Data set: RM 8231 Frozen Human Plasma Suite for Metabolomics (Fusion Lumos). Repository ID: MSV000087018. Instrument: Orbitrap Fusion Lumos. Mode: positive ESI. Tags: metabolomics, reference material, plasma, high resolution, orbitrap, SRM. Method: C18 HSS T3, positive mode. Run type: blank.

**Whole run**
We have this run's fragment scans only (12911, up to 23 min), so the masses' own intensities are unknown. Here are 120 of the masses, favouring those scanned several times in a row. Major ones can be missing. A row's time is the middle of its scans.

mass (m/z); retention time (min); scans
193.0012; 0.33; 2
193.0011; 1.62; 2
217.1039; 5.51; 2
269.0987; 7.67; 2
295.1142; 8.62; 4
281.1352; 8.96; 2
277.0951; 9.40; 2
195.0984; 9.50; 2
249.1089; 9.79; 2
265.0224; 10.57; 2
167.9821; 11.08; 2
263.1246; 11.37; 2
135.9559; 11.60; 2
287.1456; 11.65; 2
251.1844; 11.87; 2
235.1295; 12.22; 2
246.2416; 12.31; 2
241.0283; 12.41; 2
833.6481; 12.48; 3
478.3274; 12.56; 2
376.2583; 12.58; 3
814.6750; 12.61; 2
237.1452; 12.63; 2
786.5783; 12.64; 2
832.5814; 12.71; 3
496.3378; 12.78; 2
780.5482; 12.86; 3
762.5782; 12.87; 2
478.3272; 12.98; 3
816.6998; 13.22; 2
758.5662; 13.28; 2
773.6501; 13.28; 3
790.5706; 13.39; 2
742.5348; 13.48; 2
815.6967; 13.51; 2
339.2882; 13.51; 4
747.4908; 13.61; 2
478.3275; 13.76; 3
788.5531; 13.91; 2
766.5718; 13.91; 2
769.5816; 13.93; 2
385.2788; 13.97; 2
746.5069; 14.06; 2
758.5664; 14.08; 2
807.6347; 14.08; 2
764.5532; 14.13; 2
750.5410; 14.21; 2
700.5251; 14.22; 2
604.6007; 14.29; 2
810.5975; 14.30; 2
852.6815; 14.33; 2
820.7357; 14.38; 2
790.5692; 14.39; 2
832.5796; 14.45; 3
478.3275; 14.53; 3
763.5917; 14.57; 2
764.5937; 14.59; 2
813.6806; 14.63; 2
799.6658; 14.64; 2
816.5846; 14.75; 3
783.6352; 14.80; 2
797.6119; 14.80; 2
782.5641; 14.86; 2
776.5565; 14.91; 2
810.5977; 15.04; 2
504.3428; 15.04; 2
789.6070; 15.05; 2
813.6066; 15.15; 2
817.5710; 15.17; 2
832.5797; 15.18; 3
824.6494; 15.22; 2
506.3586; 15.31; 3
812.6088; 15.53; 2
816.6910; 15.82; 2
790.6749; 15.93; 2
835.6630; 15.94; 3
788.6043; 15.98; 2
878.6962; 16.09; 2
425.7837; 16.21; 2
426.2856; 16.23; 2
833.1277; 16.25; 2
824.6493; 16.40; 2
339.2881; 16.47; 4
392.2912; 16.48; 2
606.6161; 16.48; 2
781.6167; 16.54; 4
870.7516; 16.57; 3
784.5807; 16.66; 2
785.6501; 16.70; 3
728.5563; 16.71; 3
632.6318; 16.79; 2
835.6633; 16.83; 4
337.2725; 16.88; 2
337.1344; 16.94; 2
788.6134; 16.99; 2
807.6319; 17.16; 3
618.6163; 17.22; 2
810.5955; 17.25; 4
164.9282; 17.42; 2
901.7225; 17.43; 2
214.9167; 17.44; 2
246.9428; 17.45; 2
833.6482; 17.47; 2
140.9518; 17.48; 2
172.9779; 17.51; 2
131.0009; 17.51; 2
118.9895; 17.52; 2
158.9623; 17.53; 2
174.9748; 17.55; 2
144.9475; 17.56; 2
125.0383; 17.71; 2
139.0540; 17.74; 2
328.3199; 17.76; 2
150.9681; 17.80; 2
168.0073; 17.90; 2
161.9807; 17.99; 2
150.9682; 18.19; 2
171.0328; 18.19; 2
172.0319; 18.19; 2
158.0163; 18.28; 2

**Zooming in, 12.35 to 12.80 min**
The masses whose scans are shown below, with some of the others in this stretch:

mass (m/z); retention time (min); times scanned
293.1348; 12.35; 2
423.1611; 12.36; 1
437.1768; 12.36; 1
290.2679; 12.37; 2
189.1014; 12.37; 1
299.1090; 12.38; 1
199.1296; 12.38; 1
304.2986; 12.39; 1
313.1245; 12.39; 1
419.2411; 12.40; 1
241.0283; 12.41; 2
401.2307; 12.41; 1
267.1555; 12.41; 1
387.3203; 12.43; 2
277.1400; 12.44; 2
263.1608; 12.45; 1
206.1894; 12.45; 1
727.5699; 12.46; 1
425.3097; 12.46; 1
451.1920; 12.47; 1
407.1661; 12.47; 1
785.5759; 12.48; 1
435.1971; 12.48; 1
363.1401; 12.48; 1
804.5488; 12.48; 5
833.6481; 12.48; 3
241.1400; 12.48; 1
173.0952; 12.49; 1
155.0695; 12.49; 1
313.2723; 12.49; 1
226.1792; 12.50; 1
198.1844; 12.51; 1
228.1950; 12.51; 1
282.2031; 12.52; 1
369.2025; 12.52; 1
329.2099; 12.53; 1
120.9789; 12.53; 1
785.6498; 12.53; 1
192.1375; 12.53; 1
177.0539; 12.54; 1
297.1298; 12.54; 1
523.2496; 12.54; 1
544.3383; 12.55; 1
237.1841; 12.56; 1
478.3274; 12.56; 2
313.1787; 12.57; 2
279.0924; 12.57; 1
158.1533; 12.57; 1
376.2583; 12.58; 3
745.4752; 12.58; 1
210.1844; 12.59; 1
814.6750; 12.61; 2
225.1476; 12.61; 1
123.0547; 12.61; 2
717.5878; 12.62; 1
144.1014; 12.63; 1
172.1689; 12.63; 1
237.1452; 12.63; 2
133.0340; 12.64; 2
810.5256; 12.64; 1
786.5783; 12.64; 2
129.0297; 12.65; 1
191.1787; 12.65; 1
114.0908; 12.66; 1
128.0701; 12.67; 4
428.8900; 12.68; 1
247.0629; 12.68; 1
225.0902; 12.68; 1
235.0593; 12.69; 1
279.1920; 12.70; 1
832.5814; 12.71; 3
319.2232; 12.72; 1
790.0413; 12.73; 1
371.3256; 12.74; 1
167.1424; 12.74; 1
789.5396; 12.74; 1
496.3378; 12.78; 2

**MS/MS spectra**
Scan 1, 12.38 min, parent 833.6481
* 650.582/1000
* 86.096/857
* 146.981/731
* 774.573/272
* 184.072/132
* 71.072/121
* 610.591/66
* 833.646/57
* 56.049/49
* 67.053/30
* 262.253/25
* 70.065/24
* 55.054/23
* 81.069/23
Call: C47H91N2NaO6P+; most likely C47H91N2O6P as [M+Na]+. No structure assigned. Confidence 0.97. Class: Sphingolipids.
Fragment ions:
m/z 56.049 C3H6N+
m/z 86.096 C5H12N+
m/z 146.981 C2H5NaO4P+
m/z 774.573 C44H82NNaO6P+ loss of C3H9N
m/z 833.646 C47H91N2NaO6P+ precursor

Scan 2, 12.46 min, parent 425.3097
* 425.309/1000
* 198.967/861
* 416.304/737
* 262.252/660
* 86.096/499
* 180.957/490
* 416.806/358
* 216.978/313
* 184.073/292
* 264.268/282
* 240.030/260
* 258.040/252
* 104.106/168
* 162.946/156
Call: Fragments with one fitting formula: 104.106 C5H14NO+, 86.096 C5H12N+.

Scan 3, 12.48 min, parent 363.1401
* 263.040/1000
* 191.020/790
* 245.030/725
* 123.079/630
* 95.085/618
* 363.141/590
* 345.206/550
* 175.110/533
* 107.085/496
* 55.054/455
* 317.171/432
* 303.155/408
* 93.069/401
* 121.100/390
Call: Best ion formula, uncertain: C17H24NaO7+. Confidence 0.59.
Fragment ions:
m/z 55.054 C4H7+
m/z 93.069 C7H9+
m/z 95.085 C7H11+
m/z 107.085 C8H11+
m/z 121.100 C9H13+
m/z 123.079 C8H11O+
m/z 175.110 C12H15O+ loss of C5H9NaO6
m/z 363.141 C17H24NaO7+ precursor

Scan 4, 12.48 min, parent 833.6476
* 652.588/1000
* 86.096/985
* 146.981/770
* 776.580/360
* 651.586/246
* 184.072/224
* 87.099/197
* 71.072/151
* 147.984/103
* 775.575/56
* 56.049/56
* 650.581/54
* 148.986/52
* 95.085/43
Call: C47H91N2NaO6P+; most likely C47H91N2O6P as [M+Na]+. No structure assigned. Confidence 0.91.
Fragment ions:
m/z 56.049 C3H6N+
m/z 86.096 C5H12N+
m/z 95.085 C7H11+
m/z 146.981 C2H5NaO4P+

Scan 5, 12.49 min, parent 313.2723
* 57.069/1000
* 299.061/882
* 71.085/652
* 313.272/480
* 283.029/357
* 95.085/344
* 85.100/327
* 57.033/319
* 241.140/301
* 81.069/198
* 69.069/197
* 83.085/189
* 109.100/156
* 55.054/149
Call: Ion formula C19H37O3+; adduct and structure open. Confidence 1.00. Class: Glycerolipids. May be an in-source fragment.
Fragment ions:
m/z 55.054 C4H7+
m/z 57.033 C3H5O+
m/z 57.069 C4H9+
m/z 69.069 C5H9+
m/z 71.085 C5H11+
m/z 81.069 C6H9+
m/z 83.085 C6H11+
m/z 85.100 C6H13+
m/z 95.085 C7H11+
m/z 109.100 C8H13+
m/z 313.272 C19H37O3+ precursor

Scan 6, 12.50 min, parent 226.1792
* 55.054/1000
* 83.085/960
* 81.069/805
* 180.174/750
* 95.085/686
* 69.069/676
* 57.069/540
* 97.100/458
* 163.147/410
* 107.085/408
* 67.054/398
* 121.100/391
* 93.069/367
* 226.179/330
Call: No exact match. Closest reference: FA 13:1;O2 ([M+H-H2O]+ 227.1642), shifted by -0.9840 (+HN -O). Ion formula C13H24NO2+. Likely change: O replaced by NH (such as acid to amide).
Fragment ions:
m/z 55.054 C4H7+ loss of C9H17NO2
m/z 57.069 C4H9+ loss of C9H15NO2
m/z 67.054 C5H7+ loss of C8H17NO2
m/z 69.069 C5H9+ loss of C8H15NO2
m/z 81.069 C6H9+ loss of C7H15NO2
m/z 83.085 C6H11+ loss of C7H13NO2
m/z 93.069 C7H9+ loss of C6H15NO2
m/z 95.085 C7H11+ loss of C6H13NO2
m/z 97.100 C7H13+ loss of C6H11NO2
m/z 107.085 C8H11+ loss of C5H13NO2
m/z 121.100 C9H13+ loss of C4H11NO2
m/z 163.147 C12H19+ loss of CH5NO2
m/z 180.174 C12H22N+ loss of CH2O2
m/z 226.179 C13H24NO2+ precursor

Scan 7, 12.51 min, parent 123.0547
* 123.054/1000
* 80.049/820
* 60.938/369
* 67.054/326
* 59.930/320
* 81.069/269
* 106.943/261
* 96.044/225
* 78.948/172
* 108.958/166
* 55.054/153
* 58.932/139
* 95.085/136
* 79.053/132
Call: C6H6N2O, seen as [M+H]+; assigned to Nicotinamide, NC(=O)c1cccnc1.

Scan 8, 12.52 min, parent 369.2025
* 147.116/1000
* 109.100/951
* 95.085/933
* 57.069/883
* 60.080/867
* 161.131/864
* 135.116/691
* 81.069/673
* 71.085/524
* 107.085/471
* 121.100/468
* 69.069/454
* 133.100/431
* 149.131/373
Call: Best ion formula, uncertain: C21H30NaO4+. A better scan would help confirm this. Confidence 0.85.
Chance of each structure for C21H30O4 [M+Na]+:
Algestone, CC(=O)C1(O)C(O)CC2C3CCC4=CC(=O)CCC4(C)C3CCC21C: 0.15
not listed: 0.85
Fragment ions:
m/z 57.069 C4H9+
m/z 69.069 C5H9+
m/z 71.085 C5H11+
m/z 81.069 C6H9+
m/z 95.085 C7H11+
m/z 107.085 C8H11+
m/z 109.100 C8H13+
m/z 121.100 C9H13+
m/z 133.100 C10H13+
m/z 135.116 C10H15+
m/z 147.116 C11H15+
m/z 149.131 C11H17+
m/z 161.131 C12H17+

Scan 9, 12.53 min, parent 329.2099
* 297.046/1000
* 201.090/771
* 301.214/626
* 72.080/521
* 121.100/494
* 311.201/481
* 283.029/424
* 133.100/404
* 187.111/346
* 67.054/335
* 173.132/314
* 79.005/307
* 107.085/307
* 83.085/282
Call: Ion formula C21H29O3+; adduct and structure open. Confidence 0.98.
Chance of each structure:
Avarone A, CC1=CCCC2C1(C)CCC(C)C2(C)CC1=CC(=O)C=C(O)C1=O as [M+H]+: 0.06
Tetrahydrocortisone, CC12CCC(O)CC1CCC1C2C(=O)CC2(C)C1CCC2(O)C(=O)CO as [M+H-2H2O]+: 0.04
not listed: 0.90
Fragment ions:
m/z 67.054 C5H7+
m/z 83.085 C6H11+
m/z 107.085 C8H11+
m/z 121.100 C9H13+
m/z 133.100 C10H13+ loss of C11H16O3
m/z 173.132 C13H17+ loss of C8H12O3
m/z 187.111 C13H15O+ loss of C8H14O2
m/z 201.090 C13H13O2+ loss of C8H16O
m/z 301.214 C20H29O2+ loss of CO

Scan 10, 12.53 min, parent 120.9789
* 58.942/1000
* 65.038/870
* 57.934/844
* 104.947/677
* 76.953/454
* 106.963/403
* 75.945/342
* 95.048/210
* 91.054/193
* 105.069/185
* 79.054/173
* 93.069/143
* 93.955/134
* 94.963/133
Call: Likely inorganic or metal-containing ion. Confidence 0.80.

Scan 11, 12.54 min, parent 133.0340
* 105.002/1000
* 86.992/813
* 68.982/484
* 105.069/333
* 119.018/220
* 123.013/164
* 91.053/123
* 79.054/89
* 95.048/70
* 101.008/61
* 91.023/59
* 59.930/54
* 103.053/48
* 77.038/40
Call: Reads as magnesium adduct ion (MgC3H9O4+). Confidence 0.97.

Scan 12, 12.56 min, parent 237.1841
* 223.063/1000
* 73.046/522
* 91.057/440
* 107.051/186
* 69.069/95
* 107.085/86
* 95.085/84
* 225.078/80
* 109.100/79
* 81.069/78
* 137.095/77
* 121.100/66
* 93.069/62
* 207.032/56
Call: C15H25O2+; most likely C15H24O2 as [M+H]+. No structure assigned. Some main peaks are unassigned, so the spectrum may be mixed.

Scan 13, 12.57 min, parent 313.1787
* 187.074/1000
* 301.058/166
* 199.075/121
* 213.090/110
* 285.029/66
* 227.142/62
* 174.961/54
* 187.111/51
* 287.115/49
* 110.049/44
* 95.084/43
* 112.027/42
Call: Ion formula C20H25O3+; adduct and structure open. Confidence 0.97.
Fragment ions:
m/z 95.084 C7H11+
m/z 187.074 C12H11O2+ loss of C8H14O
m/z 187.111 C13H15O+ loss of C7H10O2
m/z 199.075 C13H11O2+ loss of C7H14O
m/z 213.090 C14H13O2+ loss of C6H12O
m/z 227.142 C16H19O+ loss of C4H6O2

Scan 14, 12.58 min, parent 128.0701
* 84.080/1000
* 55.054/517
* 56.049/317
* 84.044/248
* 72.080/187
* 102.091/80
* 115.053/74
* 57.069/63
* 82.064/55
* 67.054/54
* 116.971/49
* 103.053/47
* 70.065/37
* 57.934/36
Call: Ion formula C6H10NO2+; adduct and structure open. Confidence 0.99.
Fragment ions:
m/z 55.054 C4H7+ loss of C2H3NO2
m/z 56.049 C3H6N+ loss of C3H4O2
m/z 57.069 C4H9+ loss of C2HNO2
m/z 67.054 C5H7+ loss of CH3NO2
m/z 72.080 C4H10N+ loss of C2O2
m/z 82.064 C5H8N+ loss of CH2O2
m/z 84.044 C4H6NO+ loss of C2H4O
m/z 84.080 C5H10N+ loss of CO2

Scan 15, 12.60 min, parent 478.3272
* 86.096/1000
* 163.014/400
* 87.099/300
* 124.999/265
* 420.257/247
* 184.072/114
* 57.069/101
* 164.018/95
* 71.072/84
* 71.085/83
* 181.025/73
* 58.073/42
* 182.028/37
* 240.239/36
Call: Ion formula C24H49NO6P+; adduct and structure open. Confidence 0.99. Class: Glycerophospholipids.
Fragment ions:
m/z 57.069 C4H9+
m/z 71.085 C5H11+
m/z 86.096 C5H12N+
m/z 124.999 C2H6O4P+
m/z 163.014 C5H8O4P+
m/z 181.025 C5H10O5P+
m/z 184.072 C5H15NO4P+

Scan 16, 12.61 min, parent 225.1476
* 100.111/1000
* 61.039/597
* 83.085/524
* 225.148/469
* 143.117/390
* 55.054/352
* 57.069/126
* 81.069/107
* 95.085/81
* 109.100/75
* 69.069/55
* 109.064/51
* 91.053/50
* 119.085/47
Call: Best ion formula, uncertain: C13H21O3+. Another ion of the same compound would help confirm this.

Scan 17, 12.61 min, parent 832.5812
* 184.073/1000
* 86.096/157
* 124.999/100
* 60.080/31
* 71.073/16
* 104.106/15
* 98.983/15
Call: phosphatidylcholine; PC 40:7; C48H82NO8P; [M+H]+.
Fragment ions:
m/z 86.096 C5H12N+
m/z 124.999 C2H6O4P+
m/z 184.073 C5H15NO4P+

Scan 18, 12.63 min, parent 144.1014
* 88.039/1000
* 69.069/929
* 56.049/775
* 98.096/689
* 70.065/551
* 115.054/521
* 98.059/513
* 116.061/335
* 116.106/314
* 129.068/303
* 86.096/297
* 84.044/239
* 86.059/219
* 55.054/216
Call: Ion formula C7H14NO2+; adduct and structure open. Confidence 0.99.
Fragment ions:
m/z 55.054 C4H7+ loss of C3H7NO2
m/z 56.049 C3H6N+ loss of C4H8O2
m/z 69.069 C5H9+ loss of C2H5NO2
m/z 70.065 C4H8N+ loss of C3H6O2
m/z 84.044 C4H6NO+ loss of C3H8O
m/z 86.059 C4H8NO+ loss of C3H6O
m/z 86.096 C5H12N+ loss of C2H2O2
m/z 88.039 C3H6NO2+ loss of C4H8
m/z 98.059 C5H8NO+ loss of C2H6O
m/z 98.096 C6H12N+ loss of CH2O2
m/z 116.106 C6H14NO+ loss of CO

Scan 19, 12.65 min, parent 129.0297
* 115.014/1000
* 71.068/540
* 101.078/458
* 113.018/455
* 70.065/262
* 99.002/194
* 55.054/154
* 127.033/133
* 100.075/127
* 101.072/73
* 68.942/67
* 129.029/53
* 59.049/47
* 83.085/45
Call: Reads as magnesium adduct ion (MgC6H5N2+). Confidence 0.91.

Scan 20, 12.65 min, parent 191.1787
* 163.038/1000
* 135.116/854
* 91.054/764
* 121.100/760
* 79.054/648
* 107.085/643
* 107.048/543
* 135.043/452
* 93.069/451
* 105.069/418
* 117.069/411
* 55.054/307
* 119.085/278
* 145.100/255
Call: Ion formula C14H23+; adduct and structure open. Confidence 0.98.
Fragment ions:
m/z 55.054 C4H7+ loss of C10H16
m/z 79.054 C6H7+ loss of C8H16
m/z 91.054 C7H7+ loss of C7H16
m/z 93.069 C7H9+ loss of C7H14
m/z 105.069 C8H9+ loss of C6H14
m/z 107.085 C8H11+ loss of C6H12
m/z 119.085 C9H11+ loss of C5H12
m/z 121.100 C9H13+ loss of C5H10
m/z 135.116 C10H15+ loss of C4H8

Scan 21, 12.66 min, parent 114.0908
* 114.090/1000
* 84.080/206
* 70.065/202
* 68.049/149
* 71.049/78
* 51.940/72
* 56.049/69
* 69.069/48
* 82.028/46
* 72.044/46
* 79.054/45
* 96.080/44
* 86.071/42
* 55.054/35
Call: Ion formula C6H12NO+; adduct and structure open. Confidence 1.00.
Fragment ions:
m/z 55.054 C4H7+ loss of C2H5NO
m/z 56.049 C3H6N+ loss of C3H6O
m/z 68.049 C4H6N+ loss of C2H6O
m/z 69.069 C5H9+ loss of CH3NO
m/z 70.065 C4H8N+ loss of C2H4O
m/z 71.049 C4H7O+ loss of C2H5N
m/z 72.044 C3H6NO+ loss of C3H6
m/z 79.054 C6H7+ loss of H2O + NH3
m/z 84.080 C5H10N+ loss of CH2O
m/z 96.080 C6H10N+ loss of H2O
m/z 114.090 C6H12NO+ precursor

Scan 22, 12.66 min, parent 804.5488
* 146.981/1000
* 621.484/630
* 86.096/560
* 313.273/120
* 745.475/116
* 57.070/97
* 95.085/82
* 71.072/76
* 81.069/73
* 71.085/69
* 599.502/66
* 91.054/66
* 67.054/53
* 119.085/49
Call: C44H80NNaO8P+; most likely C44H80NO8P as [M+Na]+. No structure assigned. Confidence 0.96. Class: Glycerophospholipids.
Fragment ions:
m/z 57.070 C4H9+
m/z 67.054 C5H7+
m/z 71.085 C5H11+
m/z 81.069 C6H9+
m/z 86.096 C5H12N+
m/z 91.054 C7H7+
m/z 95.085 C7H11+
m/z 119.085 C9H11+
m/z 146.981 C2H5NaO4P+
m/z 621.484 C41H65O4+

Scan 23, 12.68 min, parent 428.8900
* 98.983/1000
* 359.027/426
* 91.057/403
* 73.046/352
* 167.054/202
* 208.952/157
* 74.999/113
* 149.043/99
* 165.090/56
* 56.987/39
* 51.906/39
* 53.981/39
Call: [M+H]+ of C9H15Cl6O4P; best candidate, uncertain: Tris(1,3-dichloro-2-propyl) phosphate, O=P(OC(CCl)CCl)(OC(CCl)CCl)OC(CCl)CCl. Some main peaks are unassigned, so the spectrum may be mixed.

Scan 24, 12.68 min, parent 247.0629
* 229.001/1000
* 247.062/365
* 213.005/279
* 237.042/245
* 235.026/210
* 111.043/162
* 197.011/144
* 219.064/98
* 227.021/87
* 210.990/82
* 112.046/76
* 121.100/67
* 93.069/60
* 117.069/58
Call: Fragments with one fitting formula: 121.100 C9H13+, 117.069 C9H9+, 111.043 C6H7O2+, 93.069 C7H9+.

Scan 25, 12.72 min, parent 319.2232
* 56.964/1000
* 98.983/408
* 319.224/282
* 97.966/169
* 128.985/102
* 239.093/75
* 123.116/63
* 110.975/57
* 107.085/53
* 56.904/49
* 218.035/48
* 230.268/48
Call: Best ion formula, uncertain: C18H32NaO3+. A better scan would help confirm this.

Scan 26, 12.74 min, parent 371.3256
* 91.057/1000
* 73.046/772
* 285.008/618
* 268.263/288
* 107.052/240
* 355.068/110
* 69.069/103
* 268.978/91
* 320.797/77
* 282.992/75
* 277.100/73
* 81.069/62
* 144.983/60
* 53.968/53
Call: Best ion formula, uncertain: C21H43N2O3+. Some main peaks are unassigned, so the spectrum may be mixed.

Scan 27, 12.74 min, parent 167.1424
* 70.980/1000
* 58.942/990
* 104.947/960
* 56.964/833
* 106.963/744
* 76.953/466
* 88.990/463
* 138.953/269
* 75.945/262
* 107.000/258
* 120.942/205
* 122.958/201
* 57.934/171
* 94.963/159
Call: Best ion formula, uncertain: C11H19O+. Another ion of the same compound would help confirm this. Some main peaks are unassigned, so the spectrum may be mixed.

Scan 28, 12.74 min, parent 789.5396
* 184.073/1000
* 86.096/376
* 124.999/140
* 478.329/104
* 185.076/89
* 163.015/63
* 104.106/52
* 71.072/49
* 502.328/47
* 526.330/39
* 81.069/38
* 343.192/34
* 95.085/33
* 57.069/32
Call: Fragments with one fitting formula: 104.106 C5H14NO+, 86.096 C5H12N+.

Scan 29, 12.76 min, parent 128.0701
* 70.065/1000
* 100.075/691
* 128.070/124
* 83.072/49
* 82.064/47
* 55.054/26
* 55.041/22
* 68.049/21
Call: Ion formula C6H10NO2+; adduct and structure open. Confidence 0.99.
Chance of each structure for C6H9NO2 [M+H]+:
5,6,7,7a-tetrahydro-3H-pyrrolo[1,2-c][1,3]oxazol-1-one, O=C1OCN2CCCC12: 0.21
not listed: 0.79
Fragment ions:
m/z 70.065 C4H8N+ loss of C2H2O2
m/z 82.064 C5H8N+ loss of CH2O2
m/z 100.075 C5H10NO+ loss of CO
m/z 128.070 C6H10NO2+ precursor

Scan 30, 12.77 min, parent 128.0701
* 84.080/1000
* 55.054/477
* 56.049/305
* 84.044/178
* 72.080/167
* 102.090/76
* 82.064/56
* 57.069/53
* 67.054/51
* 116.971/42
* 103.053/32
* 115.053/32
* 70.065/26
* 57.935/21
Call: Ion formula C6H10NO2+; adduct and structure open. Confidence 0.99.
Fragment ions:
m/z 55.054 C4H7+ loss of C2H3NO2
m/z 56.049 C3H6N+ loss of C3H4O2
m/z 57.069 C4H9+ loss of C2HNO2
m/z 67.054 C5H7+ loss of CH3NO2
m/z 72.080 C4H10N+ loss of C2O2
m/z 82.064 C5H8N+ loss of CH2O2
m/z 84.044 C4H6NO+ loss of C2H4O
m/z 84.080 C5H10N+ loss of CO2

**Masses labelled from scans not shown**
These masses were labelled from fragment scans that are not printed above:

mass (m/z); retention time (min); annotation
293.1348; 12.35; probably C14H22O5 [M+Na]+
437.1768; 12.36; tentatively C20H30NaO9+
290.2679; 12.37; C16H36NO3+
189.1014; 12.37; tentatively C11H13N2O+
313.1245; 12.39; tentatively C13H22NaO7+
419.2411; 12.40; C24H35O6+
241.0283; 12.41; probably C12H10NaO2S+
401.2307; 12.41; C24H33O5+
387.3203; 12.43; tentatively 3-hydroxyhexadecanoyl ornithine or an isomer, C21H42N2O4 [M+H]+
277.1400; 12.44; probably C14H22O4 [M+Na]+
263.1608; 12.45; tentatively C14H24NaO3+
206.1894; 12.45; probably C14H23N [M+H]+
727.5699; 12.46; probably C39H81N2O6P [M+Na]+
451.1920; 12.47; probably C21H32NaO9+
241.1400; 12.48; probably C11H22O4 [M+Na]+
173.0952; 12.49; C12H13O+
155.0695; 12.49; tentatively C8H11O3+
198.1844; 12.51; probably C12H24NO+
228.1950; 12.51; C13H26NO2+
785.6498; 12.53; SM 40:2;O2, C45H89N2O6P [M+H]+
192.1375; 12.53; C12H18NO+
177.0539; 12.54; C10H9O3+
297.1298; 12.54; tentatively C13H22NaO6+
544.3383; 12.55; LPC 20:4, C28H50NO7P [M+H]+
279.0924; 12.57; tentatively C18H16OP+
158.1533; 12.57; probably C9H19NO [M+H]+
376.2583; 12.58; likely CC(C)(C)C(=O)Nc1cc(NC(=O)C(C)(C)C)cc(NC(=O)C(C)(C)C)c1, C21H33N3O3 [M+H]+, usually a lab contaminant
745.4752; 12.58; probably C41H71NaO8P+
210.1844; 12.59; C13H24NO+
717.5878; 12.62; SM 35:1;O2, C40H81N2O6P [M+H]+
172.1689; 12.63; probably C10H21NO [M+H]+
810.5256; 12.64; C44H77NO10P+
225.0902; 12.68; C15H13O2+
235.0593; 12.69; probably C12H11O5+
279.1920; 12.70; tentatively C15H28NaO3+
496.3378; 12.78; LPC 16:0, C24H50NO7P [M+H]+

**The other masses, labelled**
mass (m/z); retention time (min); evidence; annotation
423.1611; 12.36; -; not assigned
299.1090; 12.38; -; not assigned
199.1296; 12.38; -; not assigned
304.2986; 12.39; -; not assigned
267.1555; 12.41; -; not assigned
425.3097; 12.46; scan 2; not assigned
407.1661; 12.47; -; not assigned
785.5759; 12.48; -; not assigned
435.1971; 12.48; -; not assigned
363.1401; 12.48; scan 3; tentatively C17H24NaO7+
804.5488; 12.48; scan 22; probably C44H80NO8P [M+Na]+
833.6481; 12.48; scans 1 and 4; probably C47H91N2O6P [M+Na]+
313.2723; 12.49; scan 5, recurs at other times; C19H37O3+ (perhaps background, or a peak's tail)
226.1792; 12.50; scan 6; C13H24NO2+
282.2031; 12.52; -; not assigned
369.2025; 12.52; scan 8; tentatively C21H30NaO4+
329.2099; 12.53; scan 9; C21H29O3+
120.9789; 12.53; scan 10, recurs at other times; probably an inorganic or metal-containing ion (perhaps background, or a peak's tail)
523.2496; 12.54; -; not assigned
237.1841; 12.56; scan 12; probably C15H24O2 [M+H]+ (the spectrum may be mixed)
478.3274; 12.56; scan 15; C24H49NO6P+
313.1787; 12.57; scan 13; C20H25O3+
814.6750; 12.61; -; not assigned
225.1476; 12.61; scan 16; tentatively C13H21O3+
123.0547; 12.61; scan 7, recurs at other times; likely Nicotinamide, C6H6N2O [M+H]+ (perhaps background, or a peak's tail)
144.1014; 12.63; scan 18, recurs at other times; C7H14NO2+ (perhaps background, or a peak's tail)
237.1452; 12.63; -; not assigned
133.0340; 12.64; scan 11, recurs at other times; probably a magnesium adduct ion (perhaps background, or a peak's tail)
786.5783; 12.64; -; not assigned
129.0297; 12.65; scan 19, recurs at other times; probably a magnesium adduct ion (perhaps background, or a peak's tail)
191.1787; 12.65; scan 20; C14H23+
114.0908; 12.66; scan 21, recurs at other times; C6H12NO+ (perhaps background, or a peak's tail)
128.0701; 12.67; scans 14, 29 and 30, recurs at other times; C6H10NO2+ (perhaps background, or a peak's tail)
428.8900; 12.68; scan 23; tentatively Tris(1,3-dichloro-2-propyl) phosphate, C9H15Cl6O4P [M+H]+ (the spectrum may be mixed), usually a lab contaminant
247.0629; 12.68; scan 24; not assigned
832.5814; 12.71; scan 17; PC 40:7, C48H82NO8P [M+H]+
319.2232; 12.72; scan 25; tentatively C18H32NaO3+
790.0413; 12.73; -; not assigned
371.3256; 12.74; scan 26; tentatively C21H43N2O3+ (the spectrum may be mixed)
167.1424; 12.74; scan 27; tentatively C11H19O+ (the spectrum may be mixed)
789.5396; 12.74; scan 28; not assigned